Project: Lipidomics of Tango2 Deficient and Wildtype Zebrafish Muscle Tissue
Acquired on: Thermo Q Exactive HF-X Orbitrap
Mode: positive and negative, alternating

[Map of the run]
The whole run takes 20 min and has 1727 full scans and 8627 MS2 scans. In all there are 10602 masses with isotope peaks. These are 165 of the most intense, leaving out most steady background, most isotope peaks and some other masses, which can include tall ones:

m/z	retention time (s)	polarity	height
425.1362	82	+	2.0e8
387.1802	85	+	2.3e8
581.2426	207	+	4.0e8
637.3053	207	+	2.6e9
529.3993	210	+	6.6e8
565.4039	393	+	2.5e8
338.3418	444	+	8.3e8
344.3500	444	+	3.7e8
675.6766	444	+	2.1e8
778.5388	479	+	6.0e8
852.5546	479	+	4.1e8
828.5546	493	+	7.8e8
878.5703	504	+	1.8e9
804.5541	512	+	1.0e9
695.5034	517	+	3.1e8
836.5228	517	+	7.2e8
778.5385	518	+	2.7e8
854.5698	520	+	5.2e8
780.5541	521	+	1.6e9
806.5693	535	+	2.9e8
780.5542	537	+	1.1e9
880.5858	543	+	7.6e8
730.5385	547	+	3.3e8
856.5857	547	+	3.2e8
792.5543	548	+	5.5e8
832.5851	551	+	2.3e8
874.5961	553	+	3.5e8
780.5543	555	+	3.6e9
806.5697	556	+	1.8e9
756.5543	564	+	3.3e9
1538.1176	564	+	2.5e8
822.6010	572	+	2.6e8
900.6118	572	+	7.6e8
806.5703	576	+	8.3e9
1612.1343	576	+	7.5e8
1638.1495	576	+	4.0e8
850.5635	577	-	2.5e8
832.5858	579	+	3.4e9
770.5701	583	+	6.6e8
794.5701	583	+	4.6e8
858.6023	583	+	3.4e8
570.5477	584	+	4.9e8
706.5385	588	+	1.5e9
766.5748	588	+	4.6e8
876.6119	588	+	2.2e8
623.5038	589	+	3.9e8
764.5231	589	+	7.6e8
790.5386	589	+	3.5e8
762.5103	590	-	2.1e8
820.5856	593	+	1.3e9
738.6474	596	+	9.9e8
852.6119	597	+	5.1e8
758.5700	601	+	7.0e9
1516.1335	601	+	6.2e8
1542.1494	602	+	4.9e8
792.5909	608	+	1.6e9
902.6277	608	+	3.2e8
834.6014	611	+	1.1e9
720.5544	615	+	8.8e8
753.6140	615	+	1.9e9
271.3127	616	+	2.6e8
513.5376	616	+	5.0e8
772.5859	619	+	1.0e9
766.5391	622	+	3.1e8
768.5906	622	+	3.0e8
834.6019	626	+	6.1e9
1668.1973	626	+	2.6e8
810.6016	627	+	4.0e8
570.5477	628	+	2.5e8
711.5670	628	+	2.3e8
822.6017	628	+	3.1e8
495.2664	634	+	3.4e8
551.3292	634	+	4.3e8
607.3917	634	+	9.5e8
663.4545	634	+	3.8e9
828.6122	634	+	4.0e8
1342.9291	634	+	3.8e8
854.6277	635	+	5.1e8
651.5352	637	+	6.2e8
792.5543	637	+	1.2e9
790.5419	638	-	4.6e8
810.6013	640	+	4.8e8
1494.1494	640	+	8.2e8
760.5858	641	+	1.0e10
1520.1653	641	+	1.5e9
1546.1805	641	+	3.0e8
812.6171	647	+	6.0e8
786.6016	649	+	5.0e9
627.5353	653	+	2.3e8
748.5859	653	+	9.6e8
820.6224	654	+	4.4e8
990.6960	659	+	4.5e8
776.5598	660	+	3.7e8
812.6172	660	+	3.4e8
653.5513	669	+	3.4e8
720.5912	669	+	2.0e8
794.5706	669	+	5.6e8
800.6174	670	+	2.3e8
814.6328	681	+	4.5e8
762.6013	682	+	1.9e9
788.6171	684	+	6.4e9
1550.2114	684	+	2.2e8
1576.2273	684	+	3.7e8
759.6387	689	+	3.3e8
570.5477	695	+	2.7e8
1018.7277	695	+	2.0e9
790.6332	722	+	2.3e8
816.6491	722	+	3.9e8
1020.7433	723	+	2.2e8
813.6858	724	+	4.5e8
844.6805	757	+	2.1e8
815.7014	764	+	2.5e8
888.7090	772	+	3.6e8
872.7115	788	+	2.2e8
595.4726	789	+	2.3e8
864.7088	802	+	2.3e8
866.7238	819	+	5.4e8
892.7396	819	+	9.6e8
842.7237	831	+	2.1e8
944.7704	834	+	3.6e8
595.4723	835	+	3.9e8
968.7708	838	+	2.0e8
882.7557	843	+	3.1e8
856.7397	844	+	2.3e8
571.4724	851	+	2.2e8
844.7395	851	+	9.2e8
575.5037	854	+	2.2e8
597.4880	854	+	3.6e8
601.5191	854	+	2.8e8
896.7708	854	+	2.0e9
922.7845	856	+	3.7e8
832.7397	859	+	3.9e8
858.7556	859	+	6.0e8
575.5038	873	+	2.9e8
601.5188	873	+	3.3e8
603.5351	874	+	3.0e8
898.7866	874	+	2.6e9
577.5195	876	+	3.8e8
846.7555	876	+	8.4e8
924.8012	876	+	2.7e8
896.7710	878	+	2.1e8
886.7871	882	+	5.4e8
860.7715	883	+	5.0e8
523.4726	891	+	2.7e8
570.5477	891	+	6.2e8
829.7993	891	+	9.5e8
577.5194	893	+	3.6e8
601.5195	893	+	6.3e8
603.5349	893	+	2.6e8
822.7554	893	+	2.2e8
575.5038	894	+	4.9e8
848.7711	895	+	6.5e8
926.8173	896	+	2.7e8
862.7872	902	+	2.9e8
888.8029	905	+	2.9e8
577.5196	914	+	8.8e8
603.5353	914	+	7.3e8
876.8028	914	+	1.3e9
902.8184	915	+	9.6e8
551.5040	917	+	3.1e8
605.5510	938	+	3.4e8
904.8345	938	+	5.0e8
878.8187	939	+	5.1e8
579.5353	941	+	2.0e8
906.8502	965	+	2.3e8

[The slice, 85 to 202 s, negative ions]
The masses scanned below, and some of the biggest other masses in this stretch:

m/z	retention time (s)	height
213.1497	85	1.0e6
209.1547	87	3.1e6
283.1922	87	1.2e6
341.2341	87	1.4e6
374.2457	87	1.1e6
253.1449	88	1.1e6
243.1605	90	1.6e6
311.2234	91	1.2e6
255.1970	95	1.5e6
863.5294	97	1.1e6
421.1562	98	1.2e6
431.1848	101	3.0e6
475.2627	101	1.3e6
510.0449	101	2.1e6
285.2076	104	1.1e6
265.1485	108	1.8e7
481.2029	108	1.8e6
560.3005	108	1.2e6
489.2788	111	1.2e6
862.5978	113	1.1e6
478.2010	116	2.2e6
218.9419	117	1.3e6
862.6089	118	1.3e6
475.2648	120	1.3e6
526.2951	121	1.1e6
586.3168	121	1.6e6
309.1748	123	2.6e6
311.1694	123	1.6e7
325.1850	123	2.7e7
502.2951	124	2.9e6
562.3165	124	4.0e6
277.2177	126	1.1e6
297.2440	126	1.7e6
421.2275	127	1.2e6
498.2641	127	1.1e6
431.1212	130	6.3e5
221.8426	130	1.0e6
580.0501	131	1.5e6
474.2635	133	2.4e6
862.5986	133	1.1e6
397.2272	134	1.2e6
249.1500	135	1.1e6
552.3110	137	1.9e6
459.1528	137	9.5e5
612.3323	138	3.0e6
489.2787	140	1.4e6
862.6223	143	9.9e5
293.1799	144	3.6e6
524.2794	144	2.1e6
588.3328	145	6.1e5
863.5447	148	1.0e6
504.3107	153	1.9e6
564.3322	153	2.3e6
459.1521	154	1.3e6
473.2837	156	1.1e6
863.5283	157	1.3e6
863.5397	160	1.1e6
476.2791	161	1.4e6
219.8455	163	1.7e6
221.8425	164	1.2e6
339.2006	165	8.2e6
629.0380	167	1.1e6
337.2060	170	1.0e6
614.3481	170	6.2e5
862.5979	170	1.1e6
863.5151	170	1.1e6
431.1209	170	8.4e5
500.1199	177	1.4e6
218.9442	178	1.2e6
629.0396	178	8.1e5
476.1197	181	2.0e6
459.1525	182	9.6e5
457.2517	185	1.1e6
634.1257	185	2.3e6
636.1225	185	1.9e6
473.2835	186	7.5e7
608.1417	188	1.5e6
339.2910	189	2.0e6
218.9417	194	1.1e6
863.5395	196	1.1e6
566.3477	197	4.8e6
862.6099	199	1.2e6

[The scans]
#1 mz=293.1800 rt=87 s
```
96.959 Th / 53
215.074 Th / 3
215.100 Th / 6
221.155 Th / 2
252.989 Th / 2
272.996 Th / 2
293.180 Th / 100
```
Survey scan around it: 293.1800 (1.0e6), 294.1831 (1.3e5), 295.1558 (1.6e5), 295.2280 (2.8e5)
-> Ion C14H29O4S-, likely [M-H]- of C14H30O4S; structure open.

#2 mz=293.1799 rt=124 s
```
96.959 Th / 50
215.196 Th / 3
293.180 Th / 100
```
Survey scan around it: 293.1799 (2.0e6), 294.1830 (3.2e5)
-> Ion C14H29O4S-, likely [M-H]- of C14H30O4S; structure open.

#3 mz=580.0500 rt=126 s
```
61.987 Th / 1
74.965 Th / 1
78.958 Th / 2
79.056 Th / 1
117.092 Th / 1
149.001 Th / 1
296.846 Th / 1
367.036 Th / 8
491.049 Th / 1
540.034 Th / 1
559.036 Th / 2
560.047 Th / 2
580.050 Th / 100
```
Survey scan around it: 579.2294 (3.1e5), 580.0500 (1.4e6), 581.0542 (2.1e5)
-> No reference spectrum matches. No formula scored well. Precursor loses HF to 560.047. Fragments with one fitting formula: 79.056 C6H7-.

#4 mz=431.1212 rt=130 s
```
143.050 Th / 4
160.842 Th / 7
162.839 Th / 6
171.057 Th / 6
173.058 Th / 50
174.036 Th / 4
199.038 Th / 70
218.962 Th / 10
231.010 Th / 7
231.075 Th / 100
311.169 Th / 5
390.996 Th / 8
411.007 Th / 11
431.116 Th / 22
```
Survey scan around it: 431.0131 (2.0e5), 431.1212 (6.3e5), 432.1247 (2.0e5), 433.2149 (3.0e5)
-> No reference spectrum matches. Formula candidates: C19H19N4O8- 0.32.

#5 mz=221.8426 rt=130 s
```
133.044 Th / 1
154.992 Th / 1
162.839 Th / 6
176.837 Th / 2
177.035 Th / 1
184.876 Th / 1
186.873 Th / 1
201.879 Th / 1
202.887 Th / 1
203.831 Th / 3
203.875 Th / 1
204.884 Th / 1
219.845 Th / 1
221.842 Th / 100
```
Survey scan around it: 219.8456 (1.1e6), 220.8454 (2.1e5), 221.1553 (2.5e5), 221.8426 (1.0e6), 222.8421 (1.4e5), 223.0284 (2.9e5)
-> Reads as inorganic or metal-containing ion.

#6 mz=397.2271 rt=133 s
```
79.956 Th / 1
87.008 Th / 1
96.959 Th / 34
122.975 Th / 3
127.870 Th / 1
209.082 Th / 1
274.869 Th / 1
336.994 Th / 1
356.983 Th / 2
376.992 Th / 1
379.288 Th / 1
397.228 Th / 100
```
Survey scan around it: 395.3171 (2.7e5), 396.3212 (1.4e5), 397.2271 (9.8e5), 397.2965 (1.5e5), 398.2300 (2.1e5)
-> Ion formula C18H37O7S-; adduct and structure open. This ion alone may not settle the call.

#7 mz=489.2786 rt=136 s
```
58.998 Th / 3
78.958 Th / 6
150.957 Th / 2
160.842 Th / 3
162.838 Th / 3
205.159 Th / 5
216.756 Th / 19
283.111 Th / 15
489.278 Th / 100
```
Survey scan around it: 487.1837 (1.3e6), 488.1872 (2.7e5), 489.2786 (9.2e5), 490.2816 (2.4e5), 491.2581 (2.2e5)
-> Ion formula C28H42O5P-; adduct and structure open.

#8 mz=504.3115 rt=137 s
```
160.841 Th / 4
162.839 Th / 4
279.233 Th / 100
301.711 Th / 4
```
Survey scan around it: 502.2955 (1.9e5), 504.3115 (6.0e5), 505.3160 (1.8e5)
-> Best ion formula, uncertain: C25H47NO7P-. This ion alone may not settle the call.
Annotated peaks: 279.233 C18H31O2-

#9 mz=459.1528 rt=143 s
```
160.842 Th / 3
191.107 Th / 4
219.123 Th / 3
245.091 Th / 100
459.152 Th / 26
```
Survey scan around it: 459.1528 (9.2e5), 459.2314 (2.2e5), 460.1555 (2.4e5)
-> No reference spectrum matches. Formula candidates: C21H23N4O8- 0.45.

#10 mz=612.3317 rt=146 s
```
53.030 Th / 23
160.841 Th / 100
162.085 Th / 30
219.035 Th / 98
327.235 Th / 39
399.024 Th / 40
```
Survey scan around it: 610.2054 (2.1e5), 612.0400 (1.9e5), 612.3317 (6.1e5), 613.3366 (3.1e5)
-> Best ion formula, uncertain: C31H51NO9P-. This scan alone may not settle the call.

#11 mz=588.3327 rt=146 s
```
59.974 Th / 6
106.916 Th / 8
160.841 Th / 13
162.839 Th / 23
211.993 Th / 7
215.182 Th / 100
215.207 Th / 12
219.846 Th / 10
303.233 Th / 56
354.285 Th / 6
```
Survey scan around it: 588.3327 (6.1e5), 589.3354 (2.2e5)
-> A weak lead: LPC 20:4, C28H50NO7P, [M+HCOO]-.
Annotated peaks: 215.182 C16H23-; 303.233 C20H31O2-

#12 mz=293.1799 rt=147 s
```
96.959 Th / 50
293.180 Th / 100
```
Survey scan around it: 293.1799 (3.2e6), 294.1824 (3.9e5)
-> Ion C14H29O4S-, likely [M-H]- of C14H30O4S; structure open.

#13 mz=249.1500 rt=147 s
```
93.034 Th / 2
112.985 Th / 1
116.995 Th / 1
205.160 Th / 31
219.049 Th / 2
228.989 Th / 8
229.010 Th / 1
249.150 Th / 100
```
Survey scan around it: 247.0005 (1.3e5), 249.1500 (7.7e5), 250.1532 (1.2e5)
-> Best ion formula, uncertain: C15H21O3-. This spectrum alone may not be enough to confirm it.
Annotated peaks: 205.160 C14H21O- loss of CO2; 249.150 C15H21O3- (precursor)

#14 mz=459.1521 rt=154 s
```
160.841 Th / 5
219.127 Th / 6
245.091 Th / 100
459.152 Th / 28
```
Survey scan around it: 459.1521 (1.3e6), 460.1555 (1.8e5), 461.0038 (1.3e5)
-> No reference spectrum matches. Formula candidates: C21H23N4O8- 0.20.

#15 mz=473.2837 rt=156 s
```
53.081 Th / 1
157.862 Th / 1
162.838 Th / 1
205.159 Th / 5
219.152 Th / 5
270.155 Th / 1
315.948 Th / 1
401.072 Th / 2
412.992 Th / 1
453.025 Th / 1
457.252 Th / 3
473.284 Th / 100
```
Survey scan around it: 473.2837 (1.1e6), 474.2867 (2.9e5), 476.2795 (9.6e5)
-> Best ion formula, uncertain: C28H42O4P-. This scan alone may not settle the call.

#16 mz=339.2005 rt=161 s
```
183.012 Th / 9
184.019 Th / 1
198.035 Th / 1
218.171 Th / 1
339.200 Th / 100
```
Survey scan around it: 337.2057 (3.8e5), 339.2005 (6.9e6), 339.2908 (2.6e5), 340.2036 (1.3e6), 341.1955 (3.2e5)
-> Ion C19H31O3S-, likely [M-H]- of C19H32O3S; structure open.

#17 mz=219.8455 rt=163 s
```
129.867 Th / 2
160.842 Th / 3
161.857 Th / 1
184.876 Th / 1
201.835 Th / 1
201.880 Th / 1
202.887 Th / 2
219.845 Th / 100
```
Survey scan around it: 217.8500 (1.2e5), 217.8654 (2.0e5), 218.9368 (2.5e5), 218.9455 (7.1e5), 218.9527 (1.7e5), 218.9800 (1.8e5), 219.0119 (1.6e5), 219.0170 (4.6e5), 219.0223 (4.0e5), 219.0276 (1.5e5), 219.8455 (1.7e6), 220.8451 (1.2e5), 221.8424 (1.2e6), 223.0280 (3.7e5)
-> Reads as inorganic or metal-containing ion.

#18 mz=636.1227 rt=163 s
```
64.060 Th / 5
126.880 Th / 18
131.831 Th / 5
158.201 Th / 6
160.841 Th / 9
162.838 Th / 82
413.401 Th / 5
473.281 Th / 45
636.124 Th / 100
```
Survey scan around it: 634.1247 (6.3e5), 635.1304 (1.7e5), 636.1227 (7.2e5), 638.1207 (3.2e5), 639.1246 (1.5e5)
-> Reads as inorganic or metal-containing ion.

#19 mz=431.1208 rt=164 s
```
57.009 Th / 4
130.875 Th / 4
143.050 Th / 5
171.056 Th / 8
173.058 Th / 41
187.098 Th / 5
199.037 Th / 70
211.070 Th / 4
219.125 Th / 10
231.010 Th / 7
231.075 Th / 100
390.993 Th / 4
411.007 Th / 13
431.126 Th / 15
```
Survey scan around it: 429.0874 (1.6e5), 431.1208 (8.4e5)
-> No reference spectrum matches. Formula candidates: C19H19N4O8- 0.21. Fragments with one fitting formula: 173.058 C6H9N2O4-.

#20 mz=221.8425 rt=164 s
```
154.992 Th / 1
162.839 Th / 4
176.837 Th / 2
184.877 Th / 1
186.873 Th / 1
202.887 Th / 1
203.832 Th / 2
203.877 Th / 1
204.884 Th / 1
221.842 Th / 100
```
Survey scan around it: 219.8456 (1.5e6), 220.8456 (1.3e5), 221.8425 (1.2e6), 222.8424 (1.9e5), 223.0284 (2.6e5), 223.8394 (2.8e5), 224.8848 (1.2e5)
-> Reads as inorganic or metal-containing ion.

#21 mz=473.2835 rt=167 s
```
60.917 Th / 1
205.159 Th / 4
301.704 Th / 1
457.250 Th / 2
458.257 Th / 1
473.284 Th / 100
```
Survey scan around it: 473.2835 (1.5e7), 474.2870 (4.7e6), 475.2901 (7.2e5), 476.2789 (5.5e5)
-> Best ion formula, uncertain: C28H42O4P-. This scan alone may not settle the call.

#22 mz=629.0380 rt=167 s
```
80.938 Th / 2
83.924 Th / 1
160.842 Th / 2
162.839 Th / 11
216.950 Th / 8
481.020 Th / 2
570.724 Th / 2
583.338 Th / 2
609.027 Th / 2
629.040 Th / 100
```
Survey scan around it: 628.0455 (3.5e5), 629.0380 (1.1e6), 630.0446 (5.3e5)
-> Reads as inorganic or metal-containing ion.

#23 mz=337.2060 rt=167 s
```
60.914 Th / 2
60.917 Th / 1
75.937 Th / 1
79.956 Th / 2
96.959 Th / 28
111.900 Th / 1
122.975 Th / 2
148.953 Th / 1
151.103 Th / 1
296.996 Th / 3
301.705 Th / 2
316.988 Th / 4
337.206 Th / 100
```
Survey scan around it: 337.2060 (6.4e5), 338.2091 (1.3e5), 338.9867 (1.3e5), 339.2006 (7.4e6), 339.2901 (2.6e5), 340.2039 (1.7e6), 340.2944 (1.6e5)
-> Ion formula C16H33O5S-; adduct and structure open.

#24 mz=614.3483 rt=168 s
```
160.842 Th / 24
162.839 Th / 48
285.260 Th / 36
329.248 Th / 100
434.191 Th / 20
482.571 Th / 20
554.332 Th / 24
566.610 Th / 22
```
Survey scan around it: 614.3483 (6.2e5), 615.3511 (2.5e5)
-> Best ion formula, uncertain: C31H53NO9P-.

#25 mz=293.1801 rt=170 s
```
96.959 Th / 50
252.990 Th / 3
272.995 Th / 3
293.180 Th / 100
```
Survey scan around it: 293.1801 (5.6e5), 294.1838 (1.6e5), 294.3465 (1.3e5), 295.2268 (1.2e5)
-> Ion C14H29O4S-, likely [M-H]- of C14H30O4S; structure open.

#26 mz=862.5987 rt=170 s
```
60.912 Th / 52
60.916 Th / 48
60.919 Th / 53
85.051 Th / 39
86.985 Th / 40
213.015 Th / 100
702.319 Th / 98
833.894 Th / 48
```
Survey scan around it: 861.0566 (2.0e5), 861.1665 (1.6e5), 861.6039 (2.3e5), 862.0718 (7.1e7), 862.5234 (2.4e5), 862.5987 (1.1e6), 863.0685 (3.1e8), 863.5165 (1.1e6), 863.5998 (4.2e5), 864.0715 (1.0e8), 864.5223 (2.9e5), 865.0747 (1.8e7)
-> Best ion formula, uncertain: C49H85NO9P-. The spectrum may be mixed.

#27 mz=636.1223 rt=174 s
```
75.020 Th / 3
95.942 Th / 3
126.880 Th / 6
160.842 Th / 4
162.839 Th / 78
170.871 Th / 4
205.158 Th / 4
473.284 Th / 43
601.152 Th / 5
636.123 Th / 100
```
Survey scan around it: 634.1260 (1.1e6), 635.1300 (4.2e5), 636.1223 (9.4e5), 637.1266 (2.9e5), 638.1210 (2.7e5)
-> Reads as inorganic or metal-containing ion.

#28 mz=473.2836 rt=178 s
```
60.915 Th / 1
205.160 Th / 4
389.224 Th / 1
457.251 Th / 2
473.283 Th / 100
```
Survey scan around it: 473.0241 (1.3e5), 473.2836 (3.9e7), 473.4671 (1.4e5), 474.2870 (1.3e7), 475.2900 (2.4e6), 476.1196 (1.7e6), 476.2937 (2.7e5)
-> Best ion formula, uncertain: C28H42O4P-. This scan alone may not settle the call.

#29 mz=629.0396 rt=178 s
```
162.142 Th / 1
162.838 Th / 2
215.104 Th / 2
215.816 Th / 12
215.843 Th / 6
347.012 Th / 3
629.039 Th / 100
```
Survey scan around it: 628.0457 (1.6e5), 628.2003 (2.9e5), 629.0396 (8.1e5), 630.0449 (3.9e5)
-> Reads as inorganic or metal-containing ion.

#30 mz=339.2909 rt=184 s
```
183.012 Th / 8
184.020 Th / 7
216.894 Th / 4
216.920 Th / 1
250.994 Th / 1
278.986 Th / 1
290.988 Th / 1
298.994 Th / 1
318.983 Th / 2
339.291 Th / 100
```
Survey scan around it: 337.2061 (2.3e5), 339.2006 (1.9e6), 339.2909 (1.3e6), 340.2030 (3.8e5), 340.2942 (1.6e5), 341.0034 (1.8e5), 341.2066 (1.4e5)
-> Best ion formula, uncertain: C21H39O3-. This scan alone may not settle the call. The spectrum may be mixed.

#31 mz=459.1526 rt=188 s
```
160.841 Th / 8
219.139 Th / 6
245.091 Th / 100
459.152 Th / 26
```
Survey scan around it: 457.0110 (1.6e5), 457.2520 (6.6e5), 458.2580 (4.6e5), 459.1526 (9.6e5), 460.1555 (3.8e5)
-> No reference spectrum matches. Formula candidates: C21H23N4O8- 0.50.

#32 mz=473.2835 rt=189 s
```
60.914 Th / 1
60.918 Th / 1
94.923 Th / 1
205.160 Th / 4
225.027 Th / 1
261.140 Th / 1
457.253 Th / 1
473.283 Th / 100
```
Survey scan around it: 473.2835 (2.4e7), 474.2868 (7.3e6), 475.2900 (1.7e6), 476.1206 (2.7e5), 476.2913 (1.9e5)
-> Best ion formula, uncertain: C28H42O4P-. This scan alone may not settle the call.
Candidates for C28H43O4P [M-H]-, with the chance of each: CC(C)(C)CC(C)(C)c1ccc(OP(=O)(O)Oc2ccc(C(C)(C)CC(C)(C)C)cc2)cc1: 0.28; bis(2,4-ditert-butylphenyl) hydrogen phosphate, CC(C)(C)c1ccc(OP(=O)(O)Oc2ccc(C(C)(C)C)cc2C(C)(C)C)c(C(C)(C)C)c1: 0.06; bis(4-octylphenyl) hydrogen phosphate, CCCCCCCCc1ccc(OP(=O)(O)Oc2ccc(CCCCCCCC)cc2)cc1: 0.05; bis(2,3-dibutylphenyl) hydrogen phosphate, CCCCc1cccc(OP(=O)(O)Oc2cccc(CCCC)c2CCCC)c1CCCC: 0.04; bis(2,6-dibutylphenyl) hydrogen phosphate, CCCCc1cccc(CCCC)c1OP(=O)(O)Oc1c(CCCC)cccc1CCCC: 0.03; none of these: 0.54
Annotated peaks: 205.160 C14H21O-; 457.253 C27H38O4P- loss of CH4; 473.283 C28H42O4P- (precursor)

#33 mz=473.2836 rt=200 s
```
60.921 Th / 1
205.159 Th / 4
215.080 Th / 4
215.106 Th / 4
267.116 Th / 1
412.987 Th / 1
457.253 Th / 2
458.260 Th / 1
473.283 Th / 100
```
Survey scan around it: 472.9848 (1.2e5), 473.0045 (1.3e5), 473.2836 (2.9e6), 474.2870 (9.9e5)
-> Best ion formula, uncertain: C28H42O4P-. This scan alone may not settle the call.

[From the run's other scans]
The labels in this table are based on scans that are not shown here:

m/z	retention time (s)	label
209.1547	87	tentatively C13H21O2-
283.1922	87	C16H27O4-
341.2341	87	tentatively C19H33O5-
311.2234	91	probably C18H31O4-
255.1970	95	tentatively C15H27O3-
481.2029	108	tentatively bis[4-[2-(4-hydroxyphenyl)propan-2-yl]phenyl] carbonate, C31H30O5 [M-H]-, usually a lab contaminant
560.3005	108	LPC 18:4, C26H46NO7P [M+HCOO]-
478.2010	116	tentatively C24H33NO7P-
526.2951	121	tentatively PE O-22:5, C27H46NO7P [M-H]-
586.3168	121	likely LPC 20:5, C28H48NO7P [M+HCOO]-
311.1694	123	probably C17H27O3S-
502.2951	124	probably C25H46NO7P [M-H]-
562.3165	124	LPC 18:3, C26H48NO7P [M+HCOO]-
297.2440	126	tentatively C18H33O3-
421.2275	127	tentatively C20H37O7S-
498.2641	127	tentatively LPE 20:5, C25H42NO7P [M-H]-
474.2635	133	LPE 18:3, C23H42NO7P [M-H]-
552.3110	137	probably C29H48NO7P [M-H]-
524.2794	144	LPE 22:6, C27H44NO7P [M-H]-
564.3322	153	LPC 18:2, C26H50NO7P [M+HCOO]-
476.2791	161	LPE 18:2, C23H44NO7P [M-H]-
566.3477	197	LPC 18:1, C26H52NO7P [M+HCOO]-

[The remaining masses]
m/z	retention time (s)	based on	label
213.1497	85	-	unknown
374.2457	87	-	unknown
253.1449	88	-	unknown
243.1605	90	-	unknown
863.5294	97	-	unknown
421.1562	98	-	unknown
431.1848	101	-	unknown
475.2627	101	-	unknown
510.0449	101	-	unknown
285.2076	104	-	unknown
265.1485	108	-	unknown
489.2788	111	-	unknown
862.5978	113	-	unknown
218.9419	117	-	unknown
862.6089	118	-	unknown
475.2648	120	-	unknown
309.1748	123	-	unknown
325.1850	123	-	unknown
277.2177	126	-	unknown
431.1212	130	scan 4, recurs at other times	unknown (perhaps background, or a peak's tail)
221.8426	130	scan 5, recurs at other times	probably an inorganic or metal-containing ion (perhaps background, or a peak's tail)
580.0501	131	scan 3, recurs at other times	unknown (perhaps background, or a peak's tail)
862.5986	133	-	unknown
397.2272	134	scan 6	probably C18H37O7S-
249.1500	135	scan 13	tentatively C15H21O3-
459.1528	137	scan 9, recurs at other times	unknown (perhaps background, or a peak's tail)
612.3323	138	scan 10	tentatively C31H51NO9P-
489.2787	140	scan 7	probably C28H42O5P-
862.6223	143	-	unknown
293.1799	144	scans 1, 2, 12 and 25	probably C14H30O4S [M-H]-
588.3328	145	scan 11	tentatively LPC 20:4, C28H50NO7P [M+HCOO]-
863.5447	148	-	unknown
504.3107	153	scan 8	tentatively C25H47NO7P-
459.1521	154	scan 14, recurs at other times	unknown (perhaps background, or a peak's tail)
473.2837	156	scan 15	tentatively C28H42O4P-
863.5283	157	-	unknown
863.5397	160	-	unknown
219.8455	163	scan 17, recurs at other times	probably an inorganic or metal-containing ion (perhaps background, or a peak's tail)
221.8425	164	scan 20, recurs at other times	probably an inorganic or metal-containing ion (perhaps background, or a peak's tail)
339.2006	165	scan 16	probably C19H32O3S [M-H]-
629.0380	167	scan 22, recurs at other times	probably an inorganic or metal-containing ion (perhaps background, or a peak's tail)
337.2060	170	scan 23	probably C16H33O5S-
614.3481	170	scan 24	tentatively C31H53NO9P-
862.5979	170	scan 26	tentatively C49H85NO9P- (the spectrum may be mixed)
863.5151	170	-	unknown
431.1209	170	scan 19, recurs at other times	unknown (perhaps background, or a peak's tail)
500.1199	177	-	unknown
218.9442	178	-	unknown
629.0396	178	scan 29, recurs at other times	probably an inorganic or metal-containing ion (perhaps background, or a peak's tail)
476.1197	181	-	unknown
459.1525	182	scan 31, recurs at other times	unknown (perhaps background, or a peak's tail)
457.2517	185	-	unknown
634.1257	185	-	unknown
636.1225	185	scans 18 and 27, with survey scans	probably an isotope peak of 634.1257
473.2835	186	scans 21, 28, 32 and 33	tentatively C28H42O4P-
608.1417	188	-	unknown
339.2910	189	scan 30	tentatively C21H39O3- (the spectrum may be mixed)
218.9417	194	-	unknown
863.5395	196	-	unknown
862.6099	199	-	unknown